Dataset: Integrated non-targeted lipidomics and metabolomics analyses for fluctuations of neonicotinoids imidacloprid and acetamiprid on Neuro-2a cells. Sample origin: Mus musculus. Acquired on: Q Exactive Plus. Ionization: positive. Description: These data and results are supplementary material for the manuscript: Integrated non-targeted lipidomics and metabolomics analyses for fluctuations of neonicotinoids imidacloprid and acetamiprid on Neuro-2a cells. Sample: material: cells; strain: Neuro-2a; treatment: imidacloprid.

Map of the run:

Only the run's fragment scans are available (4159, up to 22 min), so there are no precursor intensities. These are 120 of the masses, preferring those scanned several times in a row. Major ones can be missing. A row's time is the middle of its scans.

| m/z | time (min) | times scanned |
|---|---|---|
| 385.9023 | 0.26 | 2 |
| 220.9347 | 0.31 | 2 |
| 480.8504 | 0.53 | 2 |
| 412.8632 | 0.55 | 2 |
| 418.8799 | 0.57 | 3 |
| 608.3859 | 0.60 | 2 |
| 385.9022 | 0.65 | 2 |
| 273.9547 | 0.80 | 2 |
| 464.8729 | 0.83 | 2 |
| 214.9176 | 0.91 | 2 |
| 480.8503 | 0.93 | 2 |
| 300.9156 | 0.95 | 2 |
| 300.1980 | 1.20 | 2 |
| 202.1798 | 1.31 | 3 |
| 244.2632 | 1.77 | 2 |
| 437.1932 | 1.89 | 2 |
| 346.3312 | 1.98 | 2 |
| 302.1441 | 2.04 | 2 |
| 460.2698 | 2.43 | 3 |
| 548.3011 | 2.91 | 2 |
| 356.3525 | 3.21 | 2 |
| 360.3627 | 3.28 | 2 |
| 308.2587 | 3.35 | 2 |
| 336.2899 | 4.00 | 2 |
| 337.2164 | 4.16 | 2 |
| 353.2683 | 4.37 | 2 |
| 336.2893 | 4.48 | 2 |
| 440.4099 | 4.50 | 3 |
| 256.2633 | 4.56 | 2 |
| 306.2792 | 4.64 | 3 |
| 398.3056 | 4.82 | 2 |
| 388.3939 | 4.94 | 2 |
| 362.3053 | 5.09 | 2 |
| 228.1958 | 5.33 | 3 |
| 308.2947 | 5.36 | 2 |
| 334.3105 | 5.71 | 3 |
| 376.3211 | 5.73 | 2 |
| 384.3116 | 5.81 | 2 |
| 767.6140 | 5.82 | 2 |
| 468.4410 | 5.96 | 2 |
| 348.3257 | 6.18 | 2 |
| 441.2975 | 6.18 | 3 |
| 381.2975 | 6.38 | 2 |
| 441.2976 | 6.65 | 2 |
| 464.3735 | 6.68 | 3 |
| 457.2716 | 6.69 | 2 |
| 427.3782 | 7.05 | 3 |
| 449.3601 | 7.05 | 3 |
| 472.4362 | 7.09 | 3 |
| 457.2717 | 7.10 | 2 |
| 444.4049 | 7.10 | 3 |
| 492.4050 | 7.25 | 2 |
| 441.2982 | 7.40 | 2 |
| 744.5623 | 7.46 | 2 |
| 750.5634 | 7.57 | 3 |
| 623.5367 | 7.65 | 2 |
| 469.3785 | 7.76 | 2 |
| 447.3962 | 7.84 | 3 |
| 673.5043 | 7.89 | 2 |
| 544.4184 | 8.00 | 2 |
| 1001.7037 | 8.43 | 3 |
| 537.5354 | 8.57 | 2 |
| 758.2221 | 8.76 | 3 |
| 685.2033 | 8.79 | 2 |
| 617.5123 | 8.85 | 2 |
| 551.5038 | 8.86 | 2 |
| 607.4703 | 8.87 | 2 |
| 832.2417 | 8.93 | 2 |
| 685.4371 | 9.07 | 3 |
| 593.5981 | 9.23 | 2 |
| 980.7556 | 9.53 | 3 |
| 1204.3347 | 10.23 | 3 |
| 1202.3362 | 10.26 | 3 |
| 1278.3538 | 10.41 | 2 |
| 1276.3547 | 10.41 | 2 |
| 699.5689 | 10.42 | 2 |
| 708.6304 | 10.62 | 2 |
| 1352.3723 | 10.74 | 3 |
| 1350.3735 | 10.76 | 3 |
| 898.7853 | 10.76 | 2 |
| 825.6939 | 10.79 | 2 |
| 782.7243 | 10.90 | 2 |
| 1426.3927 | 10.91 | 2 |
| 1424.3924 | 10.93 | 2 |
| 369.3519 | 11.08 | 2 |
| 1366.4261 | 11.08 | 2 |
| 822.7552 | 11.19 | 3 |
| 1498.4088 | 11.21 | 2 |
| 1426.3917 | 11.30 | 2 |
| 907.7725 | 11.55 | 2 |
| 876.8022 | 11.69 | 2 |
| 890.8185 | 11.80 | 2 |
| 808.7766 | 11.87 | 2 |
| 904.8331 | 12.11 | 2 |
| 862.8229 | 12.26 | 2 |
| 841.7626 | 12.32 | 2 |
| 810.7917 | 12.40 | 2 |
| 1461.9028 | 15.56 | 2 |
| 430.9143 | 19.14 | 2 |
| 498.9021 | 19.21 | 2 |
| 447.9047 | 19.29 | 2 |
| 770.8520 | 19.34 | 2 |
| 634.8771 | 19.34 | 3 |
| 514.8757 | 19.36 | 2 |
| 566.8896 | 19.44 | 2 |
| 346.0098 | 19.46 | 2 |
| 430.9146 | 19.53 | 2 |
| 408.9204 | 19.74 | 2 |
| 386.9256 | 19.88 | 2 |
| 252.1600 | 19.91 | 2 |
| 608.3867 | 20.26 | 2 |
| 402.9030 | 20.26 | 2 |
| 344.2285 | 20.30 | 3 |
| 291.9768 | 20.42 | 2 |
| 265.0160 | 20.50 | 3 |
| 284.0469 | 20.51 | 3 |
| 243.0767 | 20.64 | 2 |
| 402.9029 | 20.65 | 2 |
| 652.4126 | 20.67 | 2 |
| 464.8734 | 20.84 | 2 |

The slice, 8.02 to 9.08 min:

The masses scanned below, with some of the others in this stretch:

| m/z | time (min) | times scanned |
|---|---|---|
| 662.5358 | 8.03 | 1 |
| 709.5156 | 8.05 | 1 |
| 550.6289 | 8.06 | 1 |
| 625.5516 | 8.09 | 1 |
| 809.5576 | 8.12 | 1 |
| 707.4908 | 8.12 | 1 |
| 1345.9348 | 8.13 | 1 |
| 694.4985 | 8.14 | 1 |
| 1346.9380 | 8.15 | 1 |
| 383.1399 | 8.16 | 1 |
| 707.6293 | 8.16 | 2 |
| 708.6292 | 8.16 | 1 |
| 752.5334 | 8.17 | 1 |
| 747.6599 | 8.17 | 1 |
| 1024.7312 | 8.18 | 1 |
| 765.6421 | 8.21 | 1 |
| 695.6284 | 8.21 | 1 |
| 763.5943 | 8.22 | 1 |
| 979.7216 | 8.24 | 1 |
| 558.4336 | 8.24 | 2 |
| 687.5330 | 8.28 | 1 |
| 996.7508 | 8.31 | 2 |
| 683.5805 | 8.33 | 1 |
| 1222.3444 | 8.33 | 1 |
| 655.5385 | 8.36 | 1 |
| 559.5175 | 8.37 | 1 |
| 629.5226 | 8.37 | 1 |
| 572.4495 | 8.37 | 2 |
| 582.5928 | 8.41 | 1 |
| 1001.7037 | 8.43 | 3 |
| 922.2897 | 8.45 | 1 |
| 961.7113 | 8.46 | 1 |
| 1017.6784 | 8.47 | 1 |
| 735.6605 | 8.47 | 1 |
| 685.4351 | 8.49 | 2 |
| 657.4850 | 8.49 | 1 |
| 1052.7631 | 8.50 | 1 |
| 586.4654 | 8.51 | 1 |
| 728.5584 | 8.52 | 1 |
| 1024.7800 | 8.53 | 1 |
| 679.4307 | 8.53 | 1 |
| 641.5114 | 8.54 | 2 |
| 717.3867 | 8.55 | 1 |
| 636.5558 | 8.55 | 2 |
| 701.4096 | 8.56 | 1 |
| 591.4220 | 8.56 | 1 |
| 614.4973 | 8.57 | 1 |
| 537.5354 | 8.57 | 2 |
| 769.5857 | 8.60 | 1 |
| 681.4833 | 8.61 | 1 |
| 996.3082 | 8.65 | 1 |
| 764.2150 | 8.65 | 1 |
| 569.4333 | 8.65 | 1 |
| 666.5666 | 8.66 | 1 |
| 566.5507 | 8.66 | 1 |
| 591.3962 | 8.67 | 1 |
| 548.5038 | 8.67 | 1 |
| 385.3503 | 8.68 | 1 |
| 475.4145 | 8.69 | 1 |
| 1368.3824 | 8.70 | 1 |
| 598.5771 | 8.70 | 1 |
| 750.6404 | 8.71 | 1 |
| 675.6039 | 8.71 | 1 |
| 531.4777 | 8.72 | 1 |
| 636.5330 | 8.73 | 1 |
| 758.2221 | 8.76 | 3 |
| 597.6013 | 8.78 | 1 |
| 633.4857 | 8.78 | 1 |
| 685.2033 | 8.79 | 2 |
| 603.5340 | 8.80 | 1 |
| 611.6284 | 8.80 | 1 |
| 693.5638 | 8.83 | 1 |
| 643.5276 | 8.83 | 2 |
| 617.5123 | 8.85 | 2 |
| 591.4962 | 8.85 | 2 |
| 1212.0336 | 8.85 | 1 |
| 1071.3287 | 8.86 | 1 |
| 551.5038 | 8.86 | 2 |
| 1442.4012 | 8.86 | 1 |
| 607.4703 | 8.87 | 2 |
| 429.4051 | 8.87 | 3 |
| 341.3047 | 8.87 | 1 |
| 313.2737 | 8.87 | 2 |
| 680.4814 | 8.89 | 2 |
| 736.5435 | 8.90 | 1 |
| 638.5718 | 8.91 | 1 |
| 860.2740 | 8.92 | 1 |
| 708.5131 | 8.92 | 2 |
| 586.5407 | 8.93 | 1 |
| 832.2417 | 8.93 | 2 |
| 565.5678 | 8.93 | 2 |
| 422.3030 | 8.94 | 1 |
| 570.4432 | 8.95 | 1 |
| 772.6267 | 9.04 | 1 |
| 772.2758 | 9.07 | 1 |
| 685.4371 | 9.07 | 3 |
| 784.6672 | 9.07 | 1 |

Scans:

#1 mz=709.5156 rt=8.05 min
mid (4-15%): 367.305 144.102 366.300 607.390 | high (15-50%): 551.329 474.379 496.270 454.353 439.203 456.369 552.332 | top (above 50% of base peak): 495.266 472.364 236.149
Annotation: Not annotated.

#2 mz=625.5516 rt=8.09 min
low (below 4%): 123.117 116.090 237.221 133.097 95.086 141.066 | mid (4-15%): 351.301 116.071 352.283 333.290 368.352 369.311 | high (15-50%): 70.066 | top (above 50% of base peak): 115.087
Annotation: [M+H]+ of C37H72N2O5; a weak lead is CCCCCCCCCCCCCCCC(=O)OC(CCCCCCCCCCCCC)CC(=O)NC(CCCN)C(=O)O or something close to it. Class: Carboxylic acids and derivatives.
Peak formulas, by exact mass:
70.066 = C4H8N+
115.087 = C5H11N2O+
116.071 = C5H10NO2+
333.290 = C21H37N2O+
351.301 = C21H39N2O2+
368.352 = C23H46NO2+
369.311 = C21H41N2O3+
Ranked candidates for C37H72N2O5 [M+H]+:
CCCCCCCCCCCCCCCC(=O)OC(CCCCCCCCCCCCC)CC(=O)NC(CCCN)C(=O)O (0.42)
CCCCCCCCCCCCCCCC(=O)OC(CCCCCCCC)CCCCCCC(=O)NC(CCCN)C(=O)O (0.04)
not listed (0.54)

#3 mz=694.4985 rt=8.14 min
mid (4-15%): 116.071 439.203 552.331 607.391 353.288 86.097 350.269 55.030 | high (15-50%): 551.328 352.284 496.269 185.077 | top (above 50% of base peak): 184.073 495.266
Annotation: Low-mass fragments fit 116.071 C5H10NO2+, 86.097 C5H12N+.

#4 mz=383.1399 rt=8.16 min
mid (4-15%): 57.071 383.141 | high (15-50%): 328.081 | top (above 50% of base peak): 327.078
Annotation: [M+H]+ of C22H23O4P; a weak lead is (2-tert-butylphenyl) diphenyl phosphate, CC(C)(C)c1ccccc1OP(=O)(Oc1ccccc1)Oc1ccccc1 or something close to it.
Peak formulas, by exact mass:
57.071 = C4H9+
327.078 = C18H16O4P+
383.141 = C22H24O4P+ precursor
Ranked candidates for C22H23O4P [M+H]+:
(2-tert-butylphenyl) diphenyl phosphate, CC(C)(C)c1ccccc1OP(=O)(Oc1ccccc1)Oc1ccccc1 (0.31)
(4-tert-butylphenyl) diphenyl phosphate, CC(C)(C)c1ccc(OP(=O)(Oc2ccccc2)Oc2ccccc2)cc1 (0.22)
not listed (0.47)

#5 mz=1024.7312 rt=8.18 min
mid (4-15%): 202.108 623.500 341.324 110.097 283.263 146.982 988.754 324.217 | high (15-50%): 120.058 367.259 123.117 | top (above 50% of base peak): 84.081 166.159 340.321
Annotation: Low-mass fragments fit 166.159 C11H20N+, 110.097 C7H12N+, 84.081 C5H10N+.

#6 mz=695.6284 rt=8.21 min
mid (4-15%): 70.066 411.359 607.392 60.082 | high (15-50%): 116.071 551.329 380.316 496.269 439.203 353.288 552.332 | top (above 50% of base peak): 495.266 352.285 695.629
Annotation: Low-mass fragments fit 116.071 C5H10NO2+, 70.066 C4H8N+, 60.082 C3H10N+.

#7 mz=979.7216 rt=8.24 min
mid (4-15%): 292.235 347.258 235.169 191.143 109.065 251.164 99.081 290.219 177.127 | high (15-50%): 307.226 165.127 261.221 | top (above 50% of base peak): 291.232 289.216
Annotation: Low-mass fragments fit 109.065 C7H9O+, 99.081 C6H11O+.

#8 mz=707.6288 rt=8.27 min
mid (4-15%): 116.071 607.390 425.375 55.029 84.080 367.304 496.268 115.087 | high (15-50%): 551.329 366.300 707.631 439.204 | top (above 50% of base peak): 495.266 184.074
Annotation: Low-mass fragments fit 116.071 C5H10NO2+, 115.087 C5H11N2O+, 84.080 C5H10N+, 55.029 C2H3N2+.

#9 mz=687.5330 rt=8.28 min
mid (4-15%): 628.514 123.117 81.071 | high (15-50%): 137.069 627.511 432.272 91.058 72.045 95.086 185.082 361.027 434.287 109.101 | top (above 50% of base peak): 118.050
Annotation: Low-mass fragments fit 118.050 C4H8NO3+, 109.101 C8H13+, 95.086 C7H11+, 81.071 C6H9+, 72.045 C3H6NO+.

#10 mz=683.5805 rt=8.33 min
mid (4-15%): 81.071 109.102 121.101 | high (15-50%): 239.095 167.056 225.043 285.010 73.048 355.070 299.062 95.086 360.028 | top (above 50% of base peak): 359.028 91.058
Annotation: Reads as siloxane background ion.

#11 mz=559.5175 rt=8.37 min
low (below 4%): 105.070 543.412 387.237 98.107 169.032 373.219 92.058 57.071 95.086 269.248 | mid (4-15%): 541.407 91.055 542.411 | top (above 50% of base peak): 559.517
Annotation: The ion is C34H68N2NaO2+. Another ion of the same compound would help confirm this.

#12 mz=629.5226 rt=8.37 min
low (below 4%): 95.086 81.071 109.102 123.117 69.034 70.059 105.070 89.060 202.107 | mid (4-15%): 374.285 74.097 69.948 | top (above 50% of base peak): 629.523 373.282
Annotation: Likely formula C37H70N2O4 ([M+Na]+, ion C37H70N2NaO4+). Another ion of the same compound would help confirm this.
Peak formulas, by exact mass:
74.097 = C4H12N+
95.086 = C7H11+
373.282 = C21H38N2NaO2+
629.523 = C37H70N2NaO4+ precursor

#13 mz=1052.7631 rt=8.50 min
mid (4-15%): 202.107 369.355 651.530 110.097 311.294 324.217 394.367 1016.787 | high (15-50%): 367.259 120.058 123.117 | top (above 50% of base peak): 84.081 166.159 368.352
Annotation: Low-mass fragments fit 166.159 C11H20N+, 110.097 C7H12N+, 84.081 C5H10N+.

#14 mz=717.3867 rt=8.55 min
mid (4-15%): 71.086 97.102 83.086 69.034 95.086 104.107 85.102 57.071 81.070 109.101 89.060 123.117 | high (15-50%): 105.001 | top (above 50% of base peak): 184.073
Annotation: Low-mass fragments fit 109.101 C8H13+, 104.107 C5H14NO+, 97.102 C7H13+, 95.086 C7H11+, 89.060 C4H9O2+, 85.102 C6H13+, 83.086 C6H11+, 81.070 C6H9+, 71.086 C5H11+, 69.034 C4H5O+, 57.071 C4H9+.

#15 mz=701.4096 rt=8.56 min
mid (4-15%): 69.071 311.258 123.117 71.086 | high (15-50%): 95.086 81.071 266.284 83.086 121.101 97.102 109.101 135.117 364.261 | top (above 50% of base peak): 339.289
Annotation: Best ion formula, uncertain: C42H63KO4P+. Class: Organic phosphoric acids and derivatives. Another ion of the same compound would help confirm this.
Peak formulas, by exact mass:
69.071 = C5H9+
71.086 = C5H11+
81.071 = C6H9+
83.086 = C6H11+
95.086 = C7H11+
97.102 = C7H13+
109.101 = C8H13+
121.101 = C9H13+
135.117 = C10H15+

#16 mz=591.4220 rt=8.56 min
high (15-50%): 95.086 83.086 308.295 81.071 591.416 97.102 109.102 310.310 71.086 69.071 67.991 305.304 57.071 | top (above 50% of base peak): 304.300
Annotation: Low-mass fragments fit 109.102 C8H13+, 97.102 C7H13+, 95.086 C7H11+, 83.086 C6H11+, 81.071 C6H9+, 71.086 C5H11+, 69.071 C5H9+, 57.071 C4H9+.

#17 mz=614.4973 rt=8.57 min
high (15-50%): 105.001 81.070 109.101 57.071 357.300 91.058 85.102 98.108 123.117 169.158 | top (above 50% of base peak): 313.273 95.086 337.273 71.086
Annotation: Best ion formula, uncertain: C35H68NO7+.

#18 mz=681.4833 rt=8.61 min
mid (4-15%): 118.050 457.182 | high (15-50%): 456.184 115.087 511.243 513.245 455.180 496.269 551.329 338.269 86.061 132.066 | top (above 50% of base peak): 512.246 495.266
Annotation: Low-mass fragments fit 132.066 C5H10NO3+, 118.050 C4H8NO3+, 115.087 C5H11N2O+, 86.061 C4H8NO+.

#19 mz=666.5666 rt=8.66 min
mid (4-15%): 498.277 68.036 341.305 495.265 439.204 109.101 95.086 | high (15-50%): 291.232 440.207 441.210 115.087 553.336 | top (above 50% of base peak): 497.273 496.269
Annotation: Likely formula C40H72O6 ([M+NH4]+, ion C40H76NO6+). Much of the strong signal is not assigned to this ion.

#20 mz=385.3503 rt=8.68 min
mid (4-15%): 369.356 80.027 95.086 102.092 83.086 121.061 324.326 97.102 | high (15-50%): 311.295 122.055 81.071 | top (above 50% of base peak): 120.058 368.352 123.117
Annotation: The ion is C23H46NO3+. The selected precursor is its M+1 isotope peak.

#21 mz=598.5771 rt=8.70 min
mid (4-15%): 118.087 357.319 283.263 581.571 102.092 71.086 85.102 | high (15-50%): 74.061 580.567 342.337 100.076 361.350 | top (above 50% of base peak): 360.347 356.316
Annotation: [M+H]+ of C37H75NO4; a weak lead is CCCCCCCCCCCCCCCCOCC(O)CN(CCO)C(=O)CCCCCCCCCCCCCCC or something close to it. Class: Fatty Acyls.
Peak formulas, by exact mass:
71.086 = C5H11+
74.061 = C3H8NO+
85.102 = C6H13+
100.076 = C5H10NO+
102.092 = C5H12NO+
118.087 = C5H12NO2+
283.263 = C18H35O2+
342.337 = C21H44NO2+
356.316 = C21H42NO3+
360.347 = C21H46NO3+
580.567 = C37H74NO3+

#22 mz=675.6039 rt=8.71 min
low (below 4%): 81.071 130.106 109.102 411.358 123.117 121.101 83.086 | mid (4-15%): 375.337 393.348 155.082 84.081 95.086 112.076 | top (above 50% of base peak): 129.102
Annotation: Candidate ion formulas, none certain: C42H79N2O4+ 0.55. Assuming C42H79N2O4+: assigned ions: 393.348 C24H45N2O2+, 375.337 C24H43N2O+, 155.082 C7H11N2O2+, 129.102 C6H13N2O+, 112.076 C6H10NO+, 95.086 C7H11+, 84.081 C5H10N+.

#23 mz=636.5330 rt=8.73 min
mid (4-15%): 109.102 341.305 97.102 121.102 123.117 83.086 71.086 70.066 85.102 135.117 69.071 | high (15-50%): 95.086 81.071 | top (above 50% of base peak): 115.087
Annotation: Appears at about the same time as scan 21, and together they fit one molecule, C37H75NO4, as [M+H]+ there and [M+K]+ here. So this ion is probably C37H75KNO4+.

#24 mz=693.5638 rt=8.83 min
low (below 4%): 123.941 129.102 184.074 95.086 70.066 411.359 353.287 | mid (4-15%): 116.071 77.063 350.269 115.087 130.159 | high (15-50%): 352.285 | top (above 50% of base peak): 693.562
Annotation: Low-mass fragments fit 130.159 C8H20N+, 116.071 C5H10NO2+, 115.087 C5H11N2O+, 95.086 C7H11+, 70.066 C4H8N+.

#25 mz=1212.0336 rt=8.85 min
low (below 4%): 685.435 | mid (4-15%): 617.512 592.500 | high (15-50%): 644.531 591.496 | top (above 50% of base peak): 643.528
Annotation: Best ion formula, uncertain: C74H140NaO10+. Much of the strong signal is not assigned to this ion.

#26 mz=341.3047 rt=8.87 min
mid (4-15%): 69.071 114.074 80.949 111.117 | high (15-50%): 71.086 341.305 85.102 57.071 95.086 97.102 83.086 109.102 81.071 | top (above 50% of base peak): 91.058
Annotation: The ion is C21H41O3+. Class: Glycerolipids.
Peak formulas, by exact mass:
57.071 = C4H9+
69.071 = C5H9+
71.086 = C5H11+
81.071 = C6H9+
83.086 = C6H11+
85.102 = C6H13+
95.086 = C7H11+
97.102 = C7H13+
109.102 = C8H13+
111.117 = C8H15+
341.305 = C21H41O3+ precursor

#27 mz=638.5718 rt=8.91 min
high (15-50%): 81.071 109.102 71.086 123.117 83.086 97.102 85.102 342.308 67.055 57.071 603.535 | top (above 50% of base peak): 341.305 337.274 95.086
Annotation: Lipid: DG 18:0_18:2 (C39H72O5, [M+NH4]+). Double-bond positions are not determined.
Peak formulas, by exact mass:
57.071 = C4H9+
67.055 = C5H7+
71.086 = C5H11+
81.071 = C6H9+
83.086 = C6H11+
85.102 = C6H13+
95.086 = C7H11+
97.102 = C7H13+
109.102 = C8H13+
337.274 = C21H37O3+
341.305 = C21H41O3+
603.535 = C39H71O4+

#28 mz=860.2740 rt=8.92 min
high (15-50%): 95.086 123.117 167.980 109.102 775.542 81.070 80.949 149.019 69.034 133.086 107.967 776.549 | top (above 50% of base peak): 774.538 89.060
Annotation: Low-mass fragments fit 109.102 C8H13+, 95.086 C7H11+, 89.060 C4H9O2+, 81.070 C6H9+, 69.034 C4H5O+.

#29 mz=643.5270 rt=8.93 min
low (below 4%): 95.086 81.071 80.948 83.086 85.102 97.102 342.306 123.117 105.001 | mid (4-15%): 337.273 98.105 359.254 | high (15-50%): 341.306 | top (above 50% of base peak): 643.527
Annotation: Appears at about the same time as scan 27, and together they fit one molecule, C39H72O5, as [M+NH4]+ there and [M+Na]+ here. So this ion is probably C39H72NaO5+.
Peak formulas, by exact mass:
81.071 = C6H9+
83.086 = C6H11+
85.102 = C6H13+
95.086 = C7H11+
97.102 = C7H13+
337.273 = C19H38NaO3+
341.306 = C21H41O3+
643.527 = C39H72NaO5+ precursor

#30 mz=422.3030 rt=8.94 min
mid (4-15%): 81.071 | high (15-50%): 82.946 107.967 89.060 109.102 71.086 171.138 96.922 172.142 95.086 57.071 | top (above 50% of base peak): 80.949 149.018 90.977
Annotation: Low-mass fragments fit 109.102 C8H13+, 95.086 C7H11+, 89.060 C4H9O2+, 81.071 C6H9+, 71.086 C5H11+, 57.071 C4H9+.

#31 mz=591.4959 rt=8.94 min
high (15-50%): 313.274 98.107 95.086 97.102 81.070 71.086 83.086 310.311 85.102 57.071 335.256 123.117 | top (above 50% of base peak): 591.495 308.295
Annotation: The ion is C35H68NaO5+. Class: Glycerolipids.
Peak formulas, by exact mass:
57.071 = C4H9+
71.086 = C5H11+
81.070 = C6H9+
83.086 = C6H11+
85.102 = C6H13+
95.086 = C7H11+
97.102 = C7H13+
313.274 = C19H37O3+
335.256 = C19H36NaO3+
591.495 = C35H68NaO5+ precursor

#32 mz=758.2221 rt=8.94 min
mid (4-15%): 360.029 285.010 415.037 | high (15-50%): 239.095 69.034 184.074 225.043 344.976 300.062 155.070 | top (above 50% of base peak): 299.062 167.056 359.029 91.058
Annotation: Reads as siloxane background ion.

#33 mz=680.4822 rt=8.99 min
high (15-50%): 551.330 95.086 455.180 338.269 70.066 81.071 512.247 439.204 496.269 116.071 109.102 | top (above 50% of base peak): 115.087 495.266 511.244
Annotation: Low-mass fragments fit 116.071 C5H10NO2+, 115.087 C5H11N2O+, 109.102 C8H13+, 95.086 C7H11+, 81.071 C6H9+, 70.066 C4H8N+.

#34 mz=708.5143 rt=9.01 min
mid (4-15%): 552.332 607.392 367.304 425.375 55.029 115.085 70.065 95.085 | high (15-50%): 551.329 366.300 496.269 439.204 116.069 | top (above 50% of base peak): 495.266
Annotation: Low-mass fragments fit 70.065 C4H8N+, 55.029 C2H3N2+.

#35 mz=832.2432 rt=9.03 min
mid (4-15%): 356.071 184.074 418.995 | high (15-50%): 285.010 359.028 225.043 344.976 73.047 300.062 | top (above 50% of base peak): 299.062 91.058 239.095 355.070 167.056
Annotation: Reads as siloxane background ion.

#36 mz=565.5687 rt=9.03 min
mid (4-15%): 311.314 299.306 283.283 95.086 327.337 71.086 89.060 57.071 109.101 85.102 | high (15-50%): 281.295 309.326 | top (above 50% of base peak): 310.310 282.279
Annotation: [M+H]+ of C36H72N2O2; probably N-[2-(hexadecanoylamino)ethyl]octadecanamide, CCCCCCCCCCCCCCCCCC(=O)NCCNC(=O)CCCCCCCCCCCCCCC or a near isomer.
Peak formulas, by exact mass:
57.071 = C4H9+
71.086 = C5H11+
85.102 = C6H13+
95.086 = C7H11+
109.101 = C8H13+
281.295 = C18H37N2+
282.279 = C18H36NO+
299.306 = C18H39N2O+
309.326 = C20H41N2+
310.310 = C20H40NO+
327.337 = C20H43N2O+

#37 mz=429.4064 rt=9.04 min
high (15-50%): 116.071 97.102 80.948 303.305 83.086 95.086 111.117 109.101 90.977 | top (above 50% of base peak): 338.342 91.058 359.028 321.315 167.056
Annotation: Low-mass fragments fit 116.071 C5H10NO2+, 111.117 C8H15+, 109.101 C8H13+, 97.102 C7H13+, 95.086 C7H11+, 83.086 C6H11+.

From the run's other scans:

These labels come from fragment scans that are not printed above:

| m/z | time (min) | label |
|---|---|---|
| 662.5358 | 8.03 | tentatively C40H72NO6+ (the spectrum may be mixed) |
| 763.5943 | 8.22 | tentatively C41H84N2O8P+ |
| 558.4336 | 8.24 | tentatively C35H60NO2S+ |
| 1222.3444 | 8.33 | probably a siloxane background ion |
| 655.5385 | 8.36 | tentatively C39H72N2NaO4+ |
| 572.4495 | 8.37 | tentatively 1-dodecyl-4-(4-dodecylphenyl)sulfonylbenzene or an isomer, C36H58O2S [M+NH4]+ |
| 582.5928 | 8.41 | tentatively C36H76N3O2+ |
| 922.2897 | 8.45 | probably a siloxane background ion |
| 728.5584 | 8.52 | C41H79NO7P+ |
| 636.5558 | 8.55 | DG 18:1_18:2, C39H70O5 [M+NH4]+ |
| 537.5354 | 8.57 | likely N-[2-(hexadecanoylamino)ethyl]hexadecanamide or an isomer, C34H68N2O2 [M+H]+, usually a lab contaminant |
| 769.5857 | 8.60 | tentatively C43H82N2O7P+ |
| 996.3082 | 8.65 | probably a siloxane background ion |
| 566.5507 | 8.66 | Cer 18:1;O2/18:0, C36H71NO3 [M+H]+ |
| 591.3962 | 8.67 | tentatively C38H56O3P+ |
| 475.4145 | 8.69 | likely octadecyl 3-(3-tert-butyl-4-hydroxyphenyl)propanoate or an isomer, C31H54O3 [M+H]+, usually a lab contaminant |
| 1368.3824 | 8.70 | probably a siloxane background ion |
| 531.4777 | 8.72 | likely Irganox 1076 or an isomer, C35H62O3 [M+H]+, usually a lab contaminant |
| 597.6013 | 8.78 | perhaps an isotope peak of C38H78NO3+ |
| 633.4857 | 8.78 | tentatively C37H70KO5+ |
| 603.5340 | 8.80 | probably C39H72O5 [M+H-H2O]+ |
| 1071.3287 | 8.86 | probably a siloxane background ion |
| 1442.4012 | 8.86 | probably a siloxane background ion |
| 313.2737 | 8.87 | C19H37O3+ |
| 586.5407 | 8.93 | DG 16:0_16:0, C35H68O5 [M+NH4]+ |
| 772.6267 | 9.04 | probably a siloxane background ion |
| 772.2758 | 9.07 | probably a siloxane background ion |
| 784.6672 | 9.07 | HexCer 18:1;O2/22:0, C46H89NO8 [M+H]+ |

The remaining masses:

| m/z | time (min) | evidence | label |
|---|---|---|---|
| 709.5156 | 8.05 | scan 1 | unknown |
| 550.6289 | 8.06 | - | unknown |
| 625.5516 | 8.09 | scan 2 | tentatively CCCCCCCCCCCCCCCC(=O)OC(CCCCCCCCCCCCC)CC(=O)NC(CCCN)C(=O)O or an isomer, C37H72N2O5 [M+H]+ |
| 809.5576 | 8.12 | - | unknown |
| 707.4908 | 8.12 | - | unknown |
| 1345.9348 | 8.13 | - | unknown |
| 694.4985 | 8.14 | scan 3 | unknown |
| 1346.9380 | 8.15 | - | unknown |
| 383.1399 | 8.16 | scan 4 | tentatively (2-tert-butylphenyl) diphenyl phosphate or an isomer, C22H23O4P [M+H]+, usually a lab contaminant |
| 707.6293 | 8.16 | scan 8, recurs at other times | unknown (perhaps background, or a peak's tail) |
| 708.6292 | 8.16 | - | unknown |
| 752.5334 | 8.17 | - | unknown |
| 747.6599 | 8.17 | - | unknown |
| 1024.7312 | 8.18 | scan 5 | unknown |
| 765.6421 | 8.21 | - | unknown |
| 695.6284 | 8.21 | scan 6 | unknown |
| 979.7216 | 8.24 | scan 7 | unknown |
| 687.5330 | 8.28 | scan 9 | unknown |
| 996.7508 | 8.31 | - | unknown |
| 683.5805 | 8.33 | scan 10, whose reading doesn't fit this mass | unknown |
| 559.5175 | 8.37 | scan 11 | probably C34H68N2NaO2+ |
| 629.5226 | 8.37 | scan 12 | probably C37H70N2O4 [M+Na]+ |
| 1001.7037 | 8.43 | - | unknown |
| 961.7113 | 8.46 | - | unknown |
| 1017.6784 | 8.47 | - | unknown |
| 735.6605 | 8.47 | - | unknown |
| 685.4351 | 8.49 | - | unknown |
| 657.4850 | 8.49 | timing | probably [M+K]+ of the molecule that gives 636.5558 (DG 18:1_18:2) |
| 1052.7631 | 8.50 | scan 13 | unknown |
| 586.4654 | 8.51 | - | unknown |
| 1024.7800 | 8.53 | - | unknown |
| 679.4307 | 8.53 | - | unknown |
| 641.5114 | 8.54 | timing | probably [M+Na]+ of the molecule that gives 636.5558 (DG 18:1_18:2) |
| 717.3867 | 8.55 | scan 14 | unknown |
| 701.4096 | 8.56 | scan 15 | tentatively C42H63KO4P+ |
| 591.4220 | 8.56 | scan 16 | unknown |
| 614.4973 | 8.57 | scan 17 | tentatively C35H68NO7+ |
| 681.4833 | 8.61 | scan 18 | unknown |
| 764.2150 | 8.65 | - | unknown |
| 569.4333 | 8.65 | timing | probably [M+K]+ of the molecule that gives 531.4777 (likely Irganox 1076 or an isomer), usually a lab contaminant |
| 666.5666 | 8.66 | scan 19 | probably C40H72O6 [M+NH4]+ (the spectrum may be mixed) |
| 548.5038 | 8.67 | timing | probably [M+NH4]+ of the molecule that gives 531.4777 (likely Irganox 1076 or an isomer), usually a lab contaminant |
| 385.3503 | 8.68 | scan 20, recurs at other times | perhaps an isotope peak of C23H46NO3+ (perhaps background, or a peak's tail) |
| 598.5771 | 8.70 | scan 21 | tentatively CCCCCCCCCCCCCCCCOCC(O)CN(CCO)C(=O)CCCCCCCCCCCCCCC or an isomer, C37H75NO4 [M+H]+ |
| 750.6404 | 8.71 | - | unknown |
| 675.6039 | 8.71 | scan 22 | unknown |
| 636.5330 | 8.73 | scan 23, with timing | probably [M+K]+ of the molecule that gives 598.5771 (C37H75NO4) |
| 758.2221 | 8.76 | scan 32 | probably a siloxane background ion |
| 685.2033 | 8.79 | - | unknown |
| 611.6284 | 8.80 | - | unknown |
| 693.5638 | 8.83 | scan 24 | unknown |
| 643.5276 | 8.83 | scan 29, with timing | probably [M+Na]+ of the molecule that gives 638.5718 (DG 18:0_18:2) |
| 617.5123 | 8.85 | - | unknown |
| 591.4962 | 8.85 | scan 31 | C35H68NaO5+ |
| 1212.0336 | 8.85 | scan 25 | tentatively C74H140NaO10+ (the spectrum may be mixed) |
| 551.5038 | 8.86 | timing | probably [M+H-H2O]+ of the molecule that gives 586.5407 (DG 16:0_16:0) |
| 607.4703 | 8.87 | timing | probably [M+K]+ of the molecule that gives 586.5407 (DG 16:0_16:0) |
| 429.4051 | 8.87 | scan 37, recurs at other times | unknown (perhaps background, or a peak's tail) |
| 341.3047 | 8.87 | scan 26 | C21H41O3+ |
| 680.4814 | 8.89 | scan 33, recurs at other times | unknown (perhaps background, or a peak's tail) |
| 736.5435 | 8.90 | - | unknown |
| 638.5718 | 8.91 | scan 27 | DG 18:0_18:2, C39H72O5 [M+NH4]+ |
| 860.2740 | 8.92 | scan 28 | unknown |
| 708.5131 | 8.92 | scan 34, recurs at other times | unknown (perhaps background, or a peak's tail) |
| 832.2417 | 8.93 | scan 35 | probably a siloxane background ion |
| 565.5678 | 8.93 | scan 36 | likely N-[2-(hexadecanoylamino)ethyl]octadecanamide or an isomer, C36H72N2O2 [M+H]+, usually a lab contaminant |
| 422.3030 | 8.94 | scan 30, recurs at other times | unknown (perhaps background, or a peak's tail) |
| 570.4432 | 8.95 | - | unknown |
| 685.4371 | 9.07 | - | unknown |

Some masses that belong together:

- At 8.55 min, 3 masses probably come from one molecule, DG 18:1_18:2 (C39H70O5): 636.5558 [M+NH4]+, 641.5114 [M+Na]+ and 657.4850 [M+K]+.
- At 8.70 min, 2 masses probably come from one molecule, tentatively CCCCCCCCCCCCCCCCOCC(O)CN(CCO)C(=O)CCCCCCCCCCCCCCC or an isomer (C37H75NO4): 598.5771 [M+H]+ and 636.5330 [M+K]+.
- At 8.72 min, 3 masses probably come from one molecule, likely Irganox 1076 or an isomer (C35H62O3), usually a lab contaminant: 531.4777 [M+H]+, 548.5038 [M+NH4]+ and 569.4333 [M+K]+.
- At 8.91 min, 2 masses probably come from one molecule, DG 18:0_18:2 (C39H72O5): 638.5718 [M+NH4]+ and 643.5276 [M+Na]+.
- At 8.93 min, 3 masses probably come from one molecule, DG 16:0_16:0 (C35H68O5): 586.5407 [M+NH4]+, 607.4703 [M+K]+ and 551.5038 [M+H-H2O]+.